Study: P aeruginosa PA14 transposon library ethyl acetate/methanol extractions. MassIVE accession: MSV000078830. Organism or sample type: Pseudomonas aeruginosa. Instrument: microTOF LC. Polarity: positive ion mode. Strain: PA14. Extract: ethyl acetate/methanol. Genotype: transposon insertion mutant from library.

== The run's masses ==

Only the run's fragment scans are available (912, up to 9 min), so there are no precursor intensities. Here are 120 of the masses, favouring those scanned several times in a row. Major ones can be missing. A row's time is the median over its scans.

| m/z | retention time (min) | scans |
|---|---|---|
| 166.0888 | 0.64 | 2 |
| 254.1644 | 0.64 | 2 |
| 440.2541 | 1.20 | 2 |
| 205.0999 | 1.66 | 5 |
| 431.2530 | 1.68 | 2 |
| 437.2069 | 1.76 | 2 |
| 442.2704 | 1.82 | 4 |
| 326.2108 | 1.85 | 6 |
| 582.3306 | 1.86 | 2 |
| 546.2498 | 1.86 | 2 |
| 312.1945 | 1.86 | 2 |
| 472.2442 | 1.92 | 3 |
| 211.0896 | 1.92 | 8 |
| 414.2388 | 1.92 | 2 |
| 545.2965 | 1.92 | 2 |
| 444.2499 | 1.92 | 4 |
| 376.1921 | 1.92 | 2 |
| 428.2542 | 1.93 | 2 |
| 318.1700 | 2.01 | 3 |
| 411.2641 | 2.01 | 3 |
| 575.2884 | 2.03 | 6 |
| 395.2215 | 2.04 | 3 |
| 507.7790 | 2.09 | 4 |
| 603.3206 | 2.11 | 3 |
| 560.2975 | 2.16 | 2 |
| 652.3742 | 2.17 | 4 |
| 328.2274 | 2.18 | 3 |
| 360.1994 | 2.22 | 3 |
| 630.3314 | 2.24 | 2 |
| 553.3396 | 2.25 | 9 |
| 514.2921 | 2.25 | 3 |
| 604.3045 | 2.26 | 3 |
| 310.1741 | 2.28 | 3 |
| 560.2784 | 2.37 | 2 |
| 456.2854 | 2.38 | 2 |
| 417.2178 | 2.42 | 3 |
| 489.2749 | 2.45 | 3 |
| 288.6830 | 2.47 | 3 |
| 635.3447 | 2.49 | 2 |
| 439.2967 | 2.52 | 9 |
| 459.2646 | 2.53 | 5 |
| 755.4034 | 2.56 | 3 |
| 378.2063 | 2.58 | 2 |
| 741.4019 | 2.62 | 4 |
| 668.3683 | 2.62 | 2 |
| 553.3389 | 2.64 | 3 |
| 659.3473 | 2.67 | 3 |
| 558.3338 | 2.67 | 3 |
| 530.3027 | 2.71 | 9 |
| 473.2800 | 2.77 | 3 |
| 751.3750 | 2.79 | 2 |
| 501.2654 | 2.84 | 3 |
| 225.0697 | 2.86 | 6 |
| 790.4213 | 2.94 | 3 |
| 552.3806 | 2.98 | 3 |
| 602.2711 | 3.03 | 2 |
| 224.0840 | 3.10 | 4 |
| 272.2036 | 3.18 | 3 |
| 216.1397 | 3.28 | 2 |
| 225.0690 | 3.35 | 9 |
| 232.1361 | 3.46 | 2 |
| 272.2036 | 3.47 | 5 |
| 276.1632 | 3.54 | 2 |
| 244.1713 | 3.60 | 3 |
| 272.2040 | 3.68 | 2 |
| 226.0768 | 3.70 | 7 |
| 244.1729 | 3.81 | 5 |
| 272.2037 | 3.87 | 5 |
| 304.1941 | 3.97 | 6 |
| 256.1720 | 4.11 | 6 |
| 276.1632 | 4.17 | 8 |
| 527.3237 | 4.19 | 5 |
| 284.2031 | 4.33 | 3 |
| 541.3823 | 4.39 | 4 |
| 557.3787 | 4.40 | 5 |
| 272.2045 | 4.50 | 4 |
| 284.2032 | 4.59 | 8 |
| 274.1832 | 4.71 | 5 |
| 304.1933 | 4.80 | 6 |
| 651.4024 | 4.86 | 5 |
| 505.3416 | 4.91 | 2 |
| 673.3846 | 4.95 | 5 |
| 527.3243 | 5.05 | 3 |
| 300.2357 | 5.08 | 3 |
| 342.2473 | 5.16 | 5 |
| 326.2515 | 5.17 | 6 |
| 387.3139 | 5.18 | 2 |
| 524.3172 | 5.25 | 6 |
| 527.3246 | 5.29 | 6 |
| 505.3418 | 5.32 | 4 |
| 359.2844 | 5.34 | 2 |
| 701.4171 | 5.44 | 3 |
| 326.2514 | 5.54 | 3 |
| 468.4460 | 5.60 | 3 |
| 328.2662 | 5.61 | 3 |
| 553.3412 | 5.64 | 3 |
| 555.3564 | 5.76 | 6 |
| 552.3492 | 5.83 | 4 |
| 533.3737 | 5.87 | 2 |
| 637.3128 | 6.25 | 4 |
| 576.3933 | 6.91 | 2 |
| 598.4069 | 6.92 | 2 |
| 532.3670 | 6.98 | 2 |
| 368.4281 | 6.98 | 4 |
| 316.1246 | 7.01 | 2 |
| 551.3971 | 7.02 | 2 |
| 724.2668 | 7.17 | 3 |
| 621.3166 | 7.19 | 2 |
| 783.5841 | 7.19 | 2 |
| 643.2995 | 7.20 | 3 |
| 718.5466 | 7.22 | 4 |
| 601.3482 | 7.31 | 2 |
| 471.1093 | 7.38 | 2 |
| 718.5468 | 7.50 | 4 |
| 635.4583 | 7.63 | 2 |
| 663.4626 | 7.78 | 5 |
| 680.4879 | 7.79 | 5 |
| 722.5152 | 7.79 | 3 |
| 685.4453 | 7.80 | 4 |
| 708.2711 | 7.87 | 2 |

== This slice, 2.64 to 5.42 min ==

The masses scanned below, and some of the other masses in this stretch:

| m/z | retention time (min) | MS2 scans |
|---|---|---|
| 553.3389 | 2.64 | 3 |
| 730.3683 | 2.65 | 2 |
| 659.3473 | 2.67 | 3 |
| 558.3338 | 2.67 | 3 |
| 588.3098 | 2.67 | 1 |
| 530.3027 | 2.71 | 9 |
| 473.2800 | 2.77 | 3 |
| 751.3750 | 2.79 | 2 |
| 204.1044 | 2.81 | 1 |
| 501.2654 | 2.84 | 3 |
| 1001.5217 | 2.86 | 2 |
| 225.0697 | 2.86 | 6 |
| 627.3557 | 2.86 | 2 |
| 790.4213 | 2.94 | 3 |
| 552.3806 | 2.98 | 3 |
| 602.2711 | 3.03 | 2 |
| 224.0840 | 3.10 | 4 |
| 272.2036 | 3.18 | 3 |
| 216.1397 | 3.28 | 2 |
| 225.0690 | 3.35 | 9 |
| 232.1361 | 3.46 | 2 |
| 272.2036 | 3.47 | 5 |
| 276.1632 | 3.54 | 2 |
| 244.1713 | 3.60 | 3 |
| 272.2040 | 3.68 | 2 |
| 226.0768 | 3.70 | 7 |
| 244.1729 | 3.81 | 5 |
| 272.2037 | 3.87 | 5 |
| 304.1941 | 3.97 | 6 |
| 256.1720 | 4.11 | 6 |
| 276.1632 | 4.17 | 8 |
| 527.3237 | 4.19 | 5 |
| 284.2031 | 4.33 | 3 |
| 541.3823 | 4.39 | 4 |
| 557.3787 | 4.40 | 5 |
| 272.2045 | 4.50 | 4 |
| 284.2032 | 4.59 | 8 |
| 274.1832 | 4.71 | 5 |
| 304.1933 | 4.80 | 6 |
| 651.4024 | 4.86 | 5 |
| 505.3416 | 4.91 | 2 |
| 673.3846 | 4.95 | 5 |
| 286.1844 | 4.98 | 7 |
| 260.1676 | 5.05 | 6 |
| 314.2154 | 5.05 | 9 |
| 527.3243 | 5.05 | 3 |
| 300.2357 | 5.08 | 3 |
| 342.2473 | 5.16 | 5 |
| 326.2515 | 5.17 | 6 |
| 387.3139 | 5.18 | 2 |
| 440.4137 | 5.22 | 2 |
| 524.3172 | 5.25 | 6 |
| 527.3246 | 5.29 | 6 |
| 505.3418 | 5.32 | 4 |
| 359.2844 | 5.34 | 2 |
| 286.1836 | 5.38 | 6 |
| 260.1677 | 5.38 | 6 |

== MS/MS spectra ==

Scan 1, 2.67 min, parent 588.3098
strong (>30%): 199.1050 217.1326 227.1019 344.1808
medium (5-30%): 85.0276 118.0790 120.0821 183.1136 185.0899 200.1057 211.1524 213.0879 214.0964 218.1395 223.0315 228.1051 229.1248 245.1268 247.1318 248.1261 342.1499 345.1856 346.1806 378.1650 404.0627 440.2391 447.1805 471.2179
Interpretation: Best ion formula, uncertain: C29H42N5O8+. A better scan would help confirm this. (p = 0.69)

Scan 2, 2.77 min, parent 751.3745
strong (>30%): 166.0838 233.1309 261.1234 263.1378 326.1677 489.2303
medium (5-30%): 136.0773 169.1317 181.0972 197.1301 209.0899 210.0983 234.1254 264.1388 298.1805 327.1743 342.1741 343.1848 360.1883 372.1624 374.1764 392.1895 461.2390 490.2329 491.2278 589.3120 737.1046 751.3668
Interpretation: Assigned ions: 298.1805 C19H24NO2+, 261.1234 C14H17N2O3+, 181.0972 C9H13N2O2+, 136.0773 C8H10NO+. [M+H]+ of C38H50N6O10; a weak lead is CC(C)C(NC(=O)C1CCCN1C(=O)C(N)Cc1ccc(O)cc1)C(=O)NC(CCC(=O)O)C(=O)N1CCCC1C(=O)NC(Cc1ccccc1)C(=O)O or something close to it. (p = 0.52). Likely class: Carboxylic acids and derivatives.
Candidates for C38H50N6O10 [M+H]+, with the chance of each:
  CC(C)C(NC(=O)C1CCCN1C(=O)C(N)Cc1ccc(O)cc1)C(=O)NC(CCC(=O)O)C(=O)N1CCCC1C(=O)NC(Cc1ccccc1)C(=O)O: 0.40
  CC(C)C(NC(=O)C(N)Cc1ccc(O)cc1)C(=O)N1CCCC1C(=O)NC(CCC(=O)O)C(=O)N1CCCC1C(=O)NC(Cc1ccccc1)C(=O)O: 0.22
  none of these: 0.38

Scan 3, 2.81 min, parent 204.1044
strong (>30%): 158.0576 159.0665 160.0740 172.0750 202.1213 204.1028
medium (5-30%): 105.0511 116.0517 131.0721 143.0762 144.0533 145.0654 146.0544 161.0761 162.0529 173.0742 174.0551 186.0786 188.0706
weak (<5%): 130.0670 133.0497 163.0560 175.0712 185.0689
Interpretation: Fragment formulas: 188.0706 C11H10NO2+, 174.0551 C10H8NO2+, 172.0750 C11H10NO+, 160.0740 C10H10NO+, 145.0654 C10H9O+, 130.0670 C9H8N+. Best ion formula, uncertain: C12H14NO2+. (p = 0.56).
Candidates for C12H13NO2 [M+H]+, with the chance of each:
  1-hydroxy-2-propylquinolin-4-one, CCCc1cc(=O)c2ccccc2n1O: 0.46
  none of these: 0.54

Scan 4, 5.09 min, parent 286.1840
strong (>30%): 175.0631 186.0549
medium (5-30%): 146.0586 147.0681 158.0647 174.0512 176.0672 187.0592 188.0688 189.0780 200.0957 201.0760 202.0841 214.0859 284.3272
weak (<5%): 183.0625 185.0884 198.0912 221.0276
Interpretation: Likely calcium adduct ion: CaC15H29NNa+. (p = 0.79)

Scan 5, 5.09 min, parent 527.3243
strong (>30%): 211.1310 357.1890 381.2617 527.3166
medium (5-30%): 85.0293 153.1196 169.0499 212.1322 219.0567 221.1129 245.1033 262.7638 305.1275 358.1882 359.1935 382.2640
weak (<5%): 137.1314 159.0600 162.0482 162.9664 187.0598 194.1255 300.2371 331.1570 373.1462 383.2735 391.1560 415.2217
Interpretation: Mass differences fit C6H10O4 to 381.2617. Peaks explained: 245.1033 C11H17O6+, 169.0499 C8H9O4+, 85.0293 C4H5O2+. Likely Rha-C10-C10, CCCCCCCC(CC(=O)O)OC(=O)CC(CCCCCCC)OC1OC(C)C(O)C(O)C1O or a close isomer (C26H48O9, [M+Na]+). (p = 0.77) Likely class: Fatty Acyls.

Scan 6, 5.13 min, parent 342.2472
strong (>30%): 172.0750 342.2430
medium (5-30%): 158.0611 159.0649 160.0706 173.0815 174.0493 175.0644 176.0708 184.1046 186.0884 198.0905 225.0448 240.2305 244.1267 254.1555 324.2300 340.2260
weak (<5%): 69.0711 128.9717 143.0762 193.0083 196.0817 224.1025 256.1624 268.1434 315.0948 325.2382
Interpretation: Best ion formula, uncertain: C22H32NO2+. A better scan would help confirm this.

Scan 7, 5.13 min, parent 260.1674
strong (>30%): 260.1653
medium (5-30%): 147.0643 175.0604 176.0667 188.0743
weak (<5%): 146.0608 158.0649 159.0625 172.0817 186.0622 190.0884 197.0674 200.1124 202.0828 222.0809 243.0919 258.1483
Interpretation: Best ion formula, uncertain: C16H22NO2+. A better scan would help confirm this.

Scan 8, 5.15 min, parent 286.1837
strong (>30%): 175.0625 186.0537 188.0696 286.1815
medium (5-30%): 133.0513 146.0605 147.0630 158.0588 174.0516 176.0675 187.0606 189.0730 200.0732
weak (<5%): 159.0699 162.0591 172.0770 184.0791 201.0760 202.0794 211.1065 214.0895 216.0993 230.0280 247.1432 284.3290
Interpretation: Likely calcium adduct ion: CaC15H29NNa+. (p = 0.79)

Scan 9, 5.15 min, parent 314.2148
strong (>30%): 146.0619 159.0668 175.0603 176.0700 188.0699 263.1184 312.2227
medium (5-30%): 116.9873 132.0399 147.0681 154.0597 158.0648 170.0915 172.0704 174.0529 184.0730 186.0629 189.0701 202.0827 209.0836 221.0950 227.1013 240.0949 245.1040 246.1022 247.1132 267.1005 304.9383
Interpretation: Best ion formula, uncertain: C20H28NO2+. A better scan would help confirm this.

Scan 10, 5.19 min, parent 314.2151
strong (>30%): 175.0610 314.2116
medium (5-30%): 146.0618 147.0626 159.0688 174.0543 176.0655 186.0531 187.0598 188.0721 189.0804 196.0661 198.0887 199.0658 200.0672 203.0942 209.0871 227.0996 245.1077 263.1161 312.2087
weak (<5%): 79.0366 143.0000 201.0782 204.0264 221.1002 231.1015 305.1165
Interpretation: Best ion formula, uncertain: C20H28NO2+. A better scan would help confirm this. (p = 0.81).
Candidates for C20H27NO2 [M+H]+, with the chance of each:
  1-hydroxy-2-[(Z)-undec-4-enyl]quinolin-4-one, CCCCCCC=CCCCc1cc(=O)c2ccccc2n1O: 0.07
  1-methoxy-3-methyl-2-[(E)-non-2-enyl]quinolin-4-one, CCCCCCC=CCc1c(C)c(=O)c2ccccc2n1OC: 0.06
  none of these: 0.87

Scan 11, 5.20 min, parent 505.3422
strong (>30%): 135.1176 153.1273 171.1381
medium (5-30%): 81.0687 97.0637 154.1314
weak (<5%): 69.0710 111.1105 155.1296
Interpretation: Assigned product ions: 171.1381 C10H19O2+, 153.1273 C10H17O+. Likely Rha-C10-C10, CCCCCCCC(CC(=O)O)OC(=O)CC(CCCCCCC)OC1OC(C)C(O)C(O)C1O or a close isomer (C26H48O9, [M+H]+). (p = 0.77) Likely class: Fatty Acyls.

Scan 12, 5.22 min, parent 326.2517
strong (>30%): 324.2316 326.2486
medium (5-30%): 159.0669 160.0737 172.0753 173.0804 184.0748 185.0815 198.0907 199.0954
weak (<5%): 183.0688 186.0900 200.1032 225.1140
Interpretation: Peaks explained: 198.0907 C13H12NO+, 172.0753 C11H10NO+. Ion C22H32NO+, likely [M+H]+ of C22H31NO; structure open. (p = 0.93) Likely class: Quinolines and derivatives.

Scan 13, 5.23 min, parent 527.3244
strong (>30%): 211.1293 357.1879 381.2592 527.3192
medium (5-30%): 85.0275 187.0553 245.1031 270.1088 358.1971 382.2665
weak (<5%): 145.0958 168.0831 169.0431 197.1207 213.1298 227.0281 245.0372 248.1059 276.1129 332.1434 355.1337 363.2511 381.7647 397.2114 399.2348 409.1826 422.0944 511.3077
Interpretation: Comes out with scan 11, and the two masses fit one molecule, C26H48O9, as [M+H]+ there and [M+Na]+ here. Fragment formulas: 245.1031 C11H17O6+, 211.1293 C10H20NaO3+. Likely Rha-C10-C10, CCCCCCCC(CC(=O)O)OC(=O)CC(CCCCCCC)OC1OC(C)C(O)C(O)C1O or a close isomer (C26H48O9, [M+Na]+). (p = 0.77)

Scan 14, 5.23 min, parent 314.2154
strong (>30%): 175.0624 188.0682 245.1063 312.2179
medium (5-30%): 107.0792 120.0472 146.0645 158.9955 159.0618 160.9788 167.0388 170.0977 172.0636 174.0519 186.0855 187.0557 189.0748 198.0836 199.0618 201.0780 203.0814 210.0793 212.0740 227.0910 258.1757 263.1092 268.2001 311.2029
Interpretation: Best ion formula, uncertain: C20H28NO2+. A better scan would help confirm this.

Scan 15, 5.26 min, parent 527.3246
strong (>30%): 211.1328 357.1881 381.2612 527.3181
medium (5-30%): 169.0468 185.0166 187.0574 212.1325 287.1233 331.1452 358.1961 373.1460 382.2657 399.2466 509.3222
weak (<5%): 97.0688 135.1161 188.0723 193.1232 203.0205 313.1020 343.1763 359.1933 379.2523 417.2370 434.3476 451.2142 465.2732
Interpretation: Comes out with scan 11, and together they fit one molecule, C26H48O9, as [M+H]+ there and [M+Na]+ here. Mass differences fit C6H10O4 to 381.2612. Assigned product ions: 373.1460 C15H26NaO9+, 203.0205 C7H7O7+, 193.1232 C12H17O2+, 187.0574 C6H12NaO5+, 169.0468 C6H10NaO4+. Likely Rha-C10-C10, CCCCCCCC(CC(=O)O)OC(=O)CC(CCCCCCC)OC1OC(C)C(O)C(O)C1O or a close isomer (C26H48O9, [M+Na]+). (p = 0.77)

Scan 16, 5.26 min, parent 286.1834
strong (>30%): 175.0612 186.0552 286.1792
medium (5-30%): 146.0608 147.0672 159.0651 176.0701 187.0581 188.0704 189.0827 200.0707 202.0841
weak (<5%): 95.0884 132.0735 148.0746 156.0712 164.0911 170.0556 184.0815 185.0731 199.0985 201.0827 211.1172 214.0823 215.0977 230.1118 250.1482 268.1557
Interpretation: Likely calcium adduct ion: CaC15H29NNa+. (p = 0.79)

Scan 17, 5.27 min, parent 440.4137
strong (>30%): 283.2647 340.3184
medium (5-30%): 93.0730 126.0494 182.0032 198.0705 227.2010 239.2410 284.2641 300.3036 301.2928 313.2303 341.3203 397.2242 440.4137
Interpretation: Fragment formulas: 340.3184 C21H42NO2+, 283.2647 C18H35O2+, 227.2010 C14H27O2+. Ion C27H54NO3+, likely [M+H]+ of C27H53NO3; structure open. (p = 0.80).
Candidates for C27H53NO3 [M+H]+, with the chance of each:
  CCCCCCCCCCCCCCCC(=O)OCCN1C(C)(C)CC(O)CC1(C)C (in silico): 0.22
  none of these: 0.78

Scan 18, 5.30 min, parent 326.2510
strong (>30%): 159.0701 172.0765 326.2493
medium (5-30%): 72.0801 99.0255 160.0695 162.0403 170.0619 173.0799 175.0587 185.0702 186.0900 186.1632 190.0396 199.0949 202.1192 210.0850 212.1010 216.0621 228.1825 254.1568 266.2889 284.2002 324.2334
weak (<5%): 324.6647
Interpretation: Mass differences fit C3H6 to 284.2002. Ion formula C22H32NO+; adduct and structure open. A better scan would help confirm this.

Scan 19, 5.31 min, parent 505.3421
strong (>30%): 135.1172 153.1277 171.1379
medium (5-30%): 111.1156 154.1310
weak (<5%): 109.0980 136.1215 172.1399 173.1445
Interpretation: Fragments: 171.1379 C10H19O2+, 153.1277 C10H17O+. Likely Rha-C10-C10, CCCCCCCC(CC(=O)O)OC(=O)CC(CCCCCCC)OC1OC(C)C(O)C(O)C1O or a close isomer (C26H48O9, [M+H]+). (p = 0.79) Likely class: Fatty Acyls.

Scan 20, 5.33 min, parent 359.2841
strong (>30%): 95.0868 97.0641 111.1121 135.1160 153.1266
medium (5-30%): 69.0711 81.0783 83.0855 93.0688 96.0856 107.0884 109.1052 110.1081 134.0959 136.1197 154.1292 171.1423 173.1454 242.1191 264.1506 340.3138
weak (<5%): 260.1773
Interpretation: Best ion formula, uncertain: C20H39O5+. A better scan would help confirm this. (p = 0.71)

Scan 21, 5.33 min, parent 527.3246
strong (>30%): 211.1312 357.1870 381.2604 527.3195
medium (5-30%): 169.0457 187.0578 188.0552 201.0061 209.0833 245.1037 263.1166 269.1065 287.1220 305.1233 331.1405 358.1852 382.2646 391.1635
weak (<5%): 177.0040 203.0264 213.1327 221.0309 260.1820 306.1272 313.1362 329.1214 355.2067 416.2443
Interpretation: Comes out with scan 11, and together they fit one molecule, C26H48O9, as [M+H]+ there and [M+Na]+ here. Fragments: 245.1037 C11H17O6+, 169.0457 C6H10NaO4+. Likely Rha-C10-C10, CCCCCCCC(CC(=O)O)OC(=O)CC(CCCCCCC)OC1OC(C)C(O)C(O)C1O or a close isomer (C26H48O9, [M+Na]+). (p = 0.77) Likely class: Fatty Acyls.

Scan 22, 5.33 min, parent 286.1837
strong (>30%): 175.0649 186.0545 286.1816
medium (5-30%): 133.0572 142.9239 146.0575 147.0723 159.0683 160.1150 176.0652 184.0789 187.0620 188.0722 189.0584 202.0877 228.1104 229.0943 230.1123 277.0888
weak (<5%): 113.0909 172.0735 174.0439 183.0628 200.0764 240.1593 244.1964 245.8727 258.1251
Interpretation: Likely calcium adduct ion: CaC15H29NNa+. (p = 0.79)

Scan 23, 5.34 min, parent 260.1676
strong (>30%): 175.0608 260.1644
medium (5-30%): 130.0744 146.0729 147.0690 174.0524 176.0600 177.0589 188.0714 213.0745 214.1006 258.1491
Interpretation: Ion C16H22NO2+, likely [M+H]+ of C16H21NO2; structure open. (p = 0.72).
Candidates for C16H21NO2 [M+H]+, with the chance of each:
  2-heptyl-3-hydroxy-4(1H)-Quinolone, CCCCCCCc1nc2ccccc2c(O)c1O: 0.36
  none of these: 0.64

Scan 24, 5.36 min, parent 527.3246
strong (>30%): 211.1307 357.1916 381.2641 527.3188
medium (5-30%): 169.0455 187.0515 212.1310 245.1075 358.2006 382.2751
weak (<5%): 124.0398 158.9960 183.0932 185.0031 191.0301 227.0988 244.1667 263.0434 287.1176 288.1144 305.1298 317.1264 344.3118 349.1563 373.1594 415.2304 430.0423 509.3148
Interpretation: Elutes with scan 11, and together they fit one molecule, C26H48O9, as [M+H]+ there and [M+Na]+ here. Mass differences fit C6H10O4 to 381.2641. [M+Na]+ of C26H48O9; a weak lead is Rha-C10-C10, CCCCCCCC(CC(=O)O)OC(=O)CC(CCCCCCC)OC1OC(C)C(O)C(O)C1O or something close to it. (p = 0.62) Likely class: Fatty Acyls. A better scan would help confirm this.

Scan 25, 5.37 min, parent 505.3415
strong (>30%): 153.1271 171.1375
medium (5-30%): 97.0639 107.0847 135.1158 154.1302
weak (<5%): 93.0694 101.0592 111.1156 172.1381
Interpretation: Peaks explained: 171.1375 C10H19O2+, 153.1271 C10H17O+. Likely Rha-C10-C10, CCCCCCCC(CC(=O)O)OC(=O)CC(CCCCCCC)OC1OC(C)C(O)C(O)C1O or a close isomer (C26H48O9, [M+H]+). (p = 0.79) Likely class: Fatty Acyls.

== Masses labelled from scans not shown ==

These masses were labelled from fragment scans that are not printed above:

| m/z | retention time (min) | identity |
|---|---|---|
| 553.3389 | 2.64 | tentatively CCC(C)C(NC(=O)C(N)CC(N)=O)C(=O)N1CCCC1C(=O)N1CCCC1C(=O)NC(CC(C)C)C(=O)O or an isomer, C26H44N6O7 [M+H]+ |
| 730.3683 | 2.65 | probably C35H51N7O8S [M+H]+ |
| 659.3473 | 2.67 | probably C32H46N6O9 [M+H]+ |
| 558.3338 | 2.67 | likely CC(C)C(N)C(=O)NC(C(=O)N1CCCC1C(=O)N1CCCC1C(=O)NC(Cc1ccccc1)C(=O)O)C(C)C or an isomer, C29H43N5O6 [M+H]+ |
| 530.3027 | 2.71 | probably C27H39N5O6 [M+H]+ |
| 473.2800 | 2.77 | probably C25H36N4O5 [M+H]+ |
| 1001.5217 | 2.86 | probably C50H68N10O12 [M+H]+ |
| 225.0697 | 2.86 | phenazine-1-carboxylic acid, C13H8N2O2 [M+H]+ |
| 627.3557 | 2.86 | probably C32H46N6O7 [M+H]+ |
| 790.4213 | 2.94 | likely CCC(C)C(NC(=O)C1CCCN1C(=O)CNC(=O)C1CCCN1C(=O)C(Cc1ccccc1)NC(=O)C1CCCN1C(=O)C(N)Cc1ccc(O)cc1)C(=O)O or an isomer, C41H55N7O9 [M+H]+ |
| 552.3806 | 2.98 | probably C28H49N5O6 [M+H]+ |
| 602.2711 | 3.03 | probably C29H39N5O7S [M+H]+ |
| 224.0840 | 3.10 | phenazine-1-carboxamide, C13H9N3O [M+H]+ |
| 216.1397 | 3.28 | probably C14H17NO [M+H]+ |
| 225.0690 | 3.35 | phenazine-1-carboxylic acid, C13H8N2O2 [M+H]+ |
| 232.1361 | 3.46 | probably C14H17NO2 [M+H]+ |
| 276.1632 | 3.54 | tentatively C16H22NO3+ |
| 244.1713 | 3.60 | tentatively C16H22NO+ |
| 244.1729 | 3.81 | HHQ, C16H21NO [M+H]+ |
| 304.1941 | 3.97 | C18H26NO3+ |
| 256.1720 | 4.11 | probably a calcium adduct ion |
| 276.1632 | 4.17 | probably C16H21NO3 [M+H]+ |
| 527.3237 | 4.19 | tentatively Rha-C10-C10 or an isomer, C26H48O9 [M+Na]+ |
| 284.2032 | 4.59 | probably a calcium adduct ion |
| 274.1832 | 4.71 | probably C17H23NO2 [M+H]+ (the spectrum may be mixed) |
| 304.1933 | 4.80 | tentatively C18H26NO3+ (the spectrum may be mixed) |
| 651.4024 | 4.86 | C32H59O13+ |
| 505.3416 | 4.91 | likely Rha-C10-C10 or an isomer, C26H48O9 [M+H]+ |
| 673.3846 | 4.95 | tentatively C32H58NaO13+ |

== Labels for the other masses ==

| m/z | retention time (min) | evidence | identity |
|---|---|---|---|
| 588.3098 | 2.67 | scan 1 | tentatively C29H42N5O8+ |
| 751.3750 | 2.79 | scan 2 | tentatively CC(C)C(NC(=O)C1CCCN1C(=O)C(N)Cc1ccc(O)cc1)C(=O)NC(CCC(=O)O)C(=O)N1CCCC1C(=O)NC(Cc1ccccc1)C(=O)O or an isomer, C38H50N6O10 [M+H]+ |
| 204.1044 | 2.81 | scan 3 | tentatively C12H14NO2+ |
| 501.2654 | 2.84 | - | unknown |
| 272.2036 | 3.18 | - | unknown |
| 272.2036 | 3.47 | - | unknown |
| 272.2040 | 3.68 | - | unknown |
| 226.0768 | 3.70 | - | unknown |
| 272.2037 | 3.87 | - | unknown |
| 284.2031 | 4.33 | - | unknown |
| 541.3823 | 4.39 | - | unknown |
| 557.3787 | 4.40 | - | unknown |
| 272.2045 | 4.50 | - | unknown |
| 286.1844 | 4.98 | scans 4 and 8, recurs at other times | probably a calcium adduct ion (perhaps background, or a peak's tail) |
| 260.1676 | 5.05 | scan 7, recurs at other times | tentatively C16H22NO2+ (perhaps background, or a peak's tail) |
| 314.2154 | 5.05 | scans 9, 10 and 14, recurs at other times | tentatively C20H28NO2+ (perhaps background, or a peak's tail) |
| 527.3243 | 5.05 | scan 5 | likely Rha-C10-C10 or an isomer, C26H48O9 [M+Na]+ |
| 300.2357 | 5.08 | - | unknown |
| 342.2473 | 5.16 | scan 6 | tentatively C22H32NO2+ |
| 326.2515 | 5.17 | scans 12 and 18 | probably C22H31NO [M+H]+ |
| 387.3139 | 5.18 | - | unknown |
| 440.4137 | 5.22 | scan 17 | probably C27H53NO3 [M+H]+ |
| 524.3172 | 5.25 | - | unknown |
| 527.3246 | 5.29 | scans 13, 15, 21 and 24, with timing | probably [M+Na]+ of the molecule that gives 505.3418 (likely Rha-C10-C10 or an isomer) |
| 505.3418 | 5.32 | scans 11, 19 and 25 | likely Rha-C10-C10 or an isomer, C26H48O9 [M+H]+ |
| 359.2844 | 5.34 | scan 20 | tentatively C20H39O5+ |
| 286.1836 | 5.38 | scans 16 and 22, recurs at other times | probably a calcium adduct ion (perhaps background, or a peak's tail) |
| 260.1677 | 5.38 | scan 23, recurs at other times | probably C16H21NO2 [M+H]+ (perhaps background, or a peak's tail) |

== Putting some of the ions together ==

- At 5.32 min, 2 masses probably come from one molecule, likely Rha-C10-C10 or an isomer (C26H48O9): 505.3418 [M+H]+ and 527.3246 [M+Na]+.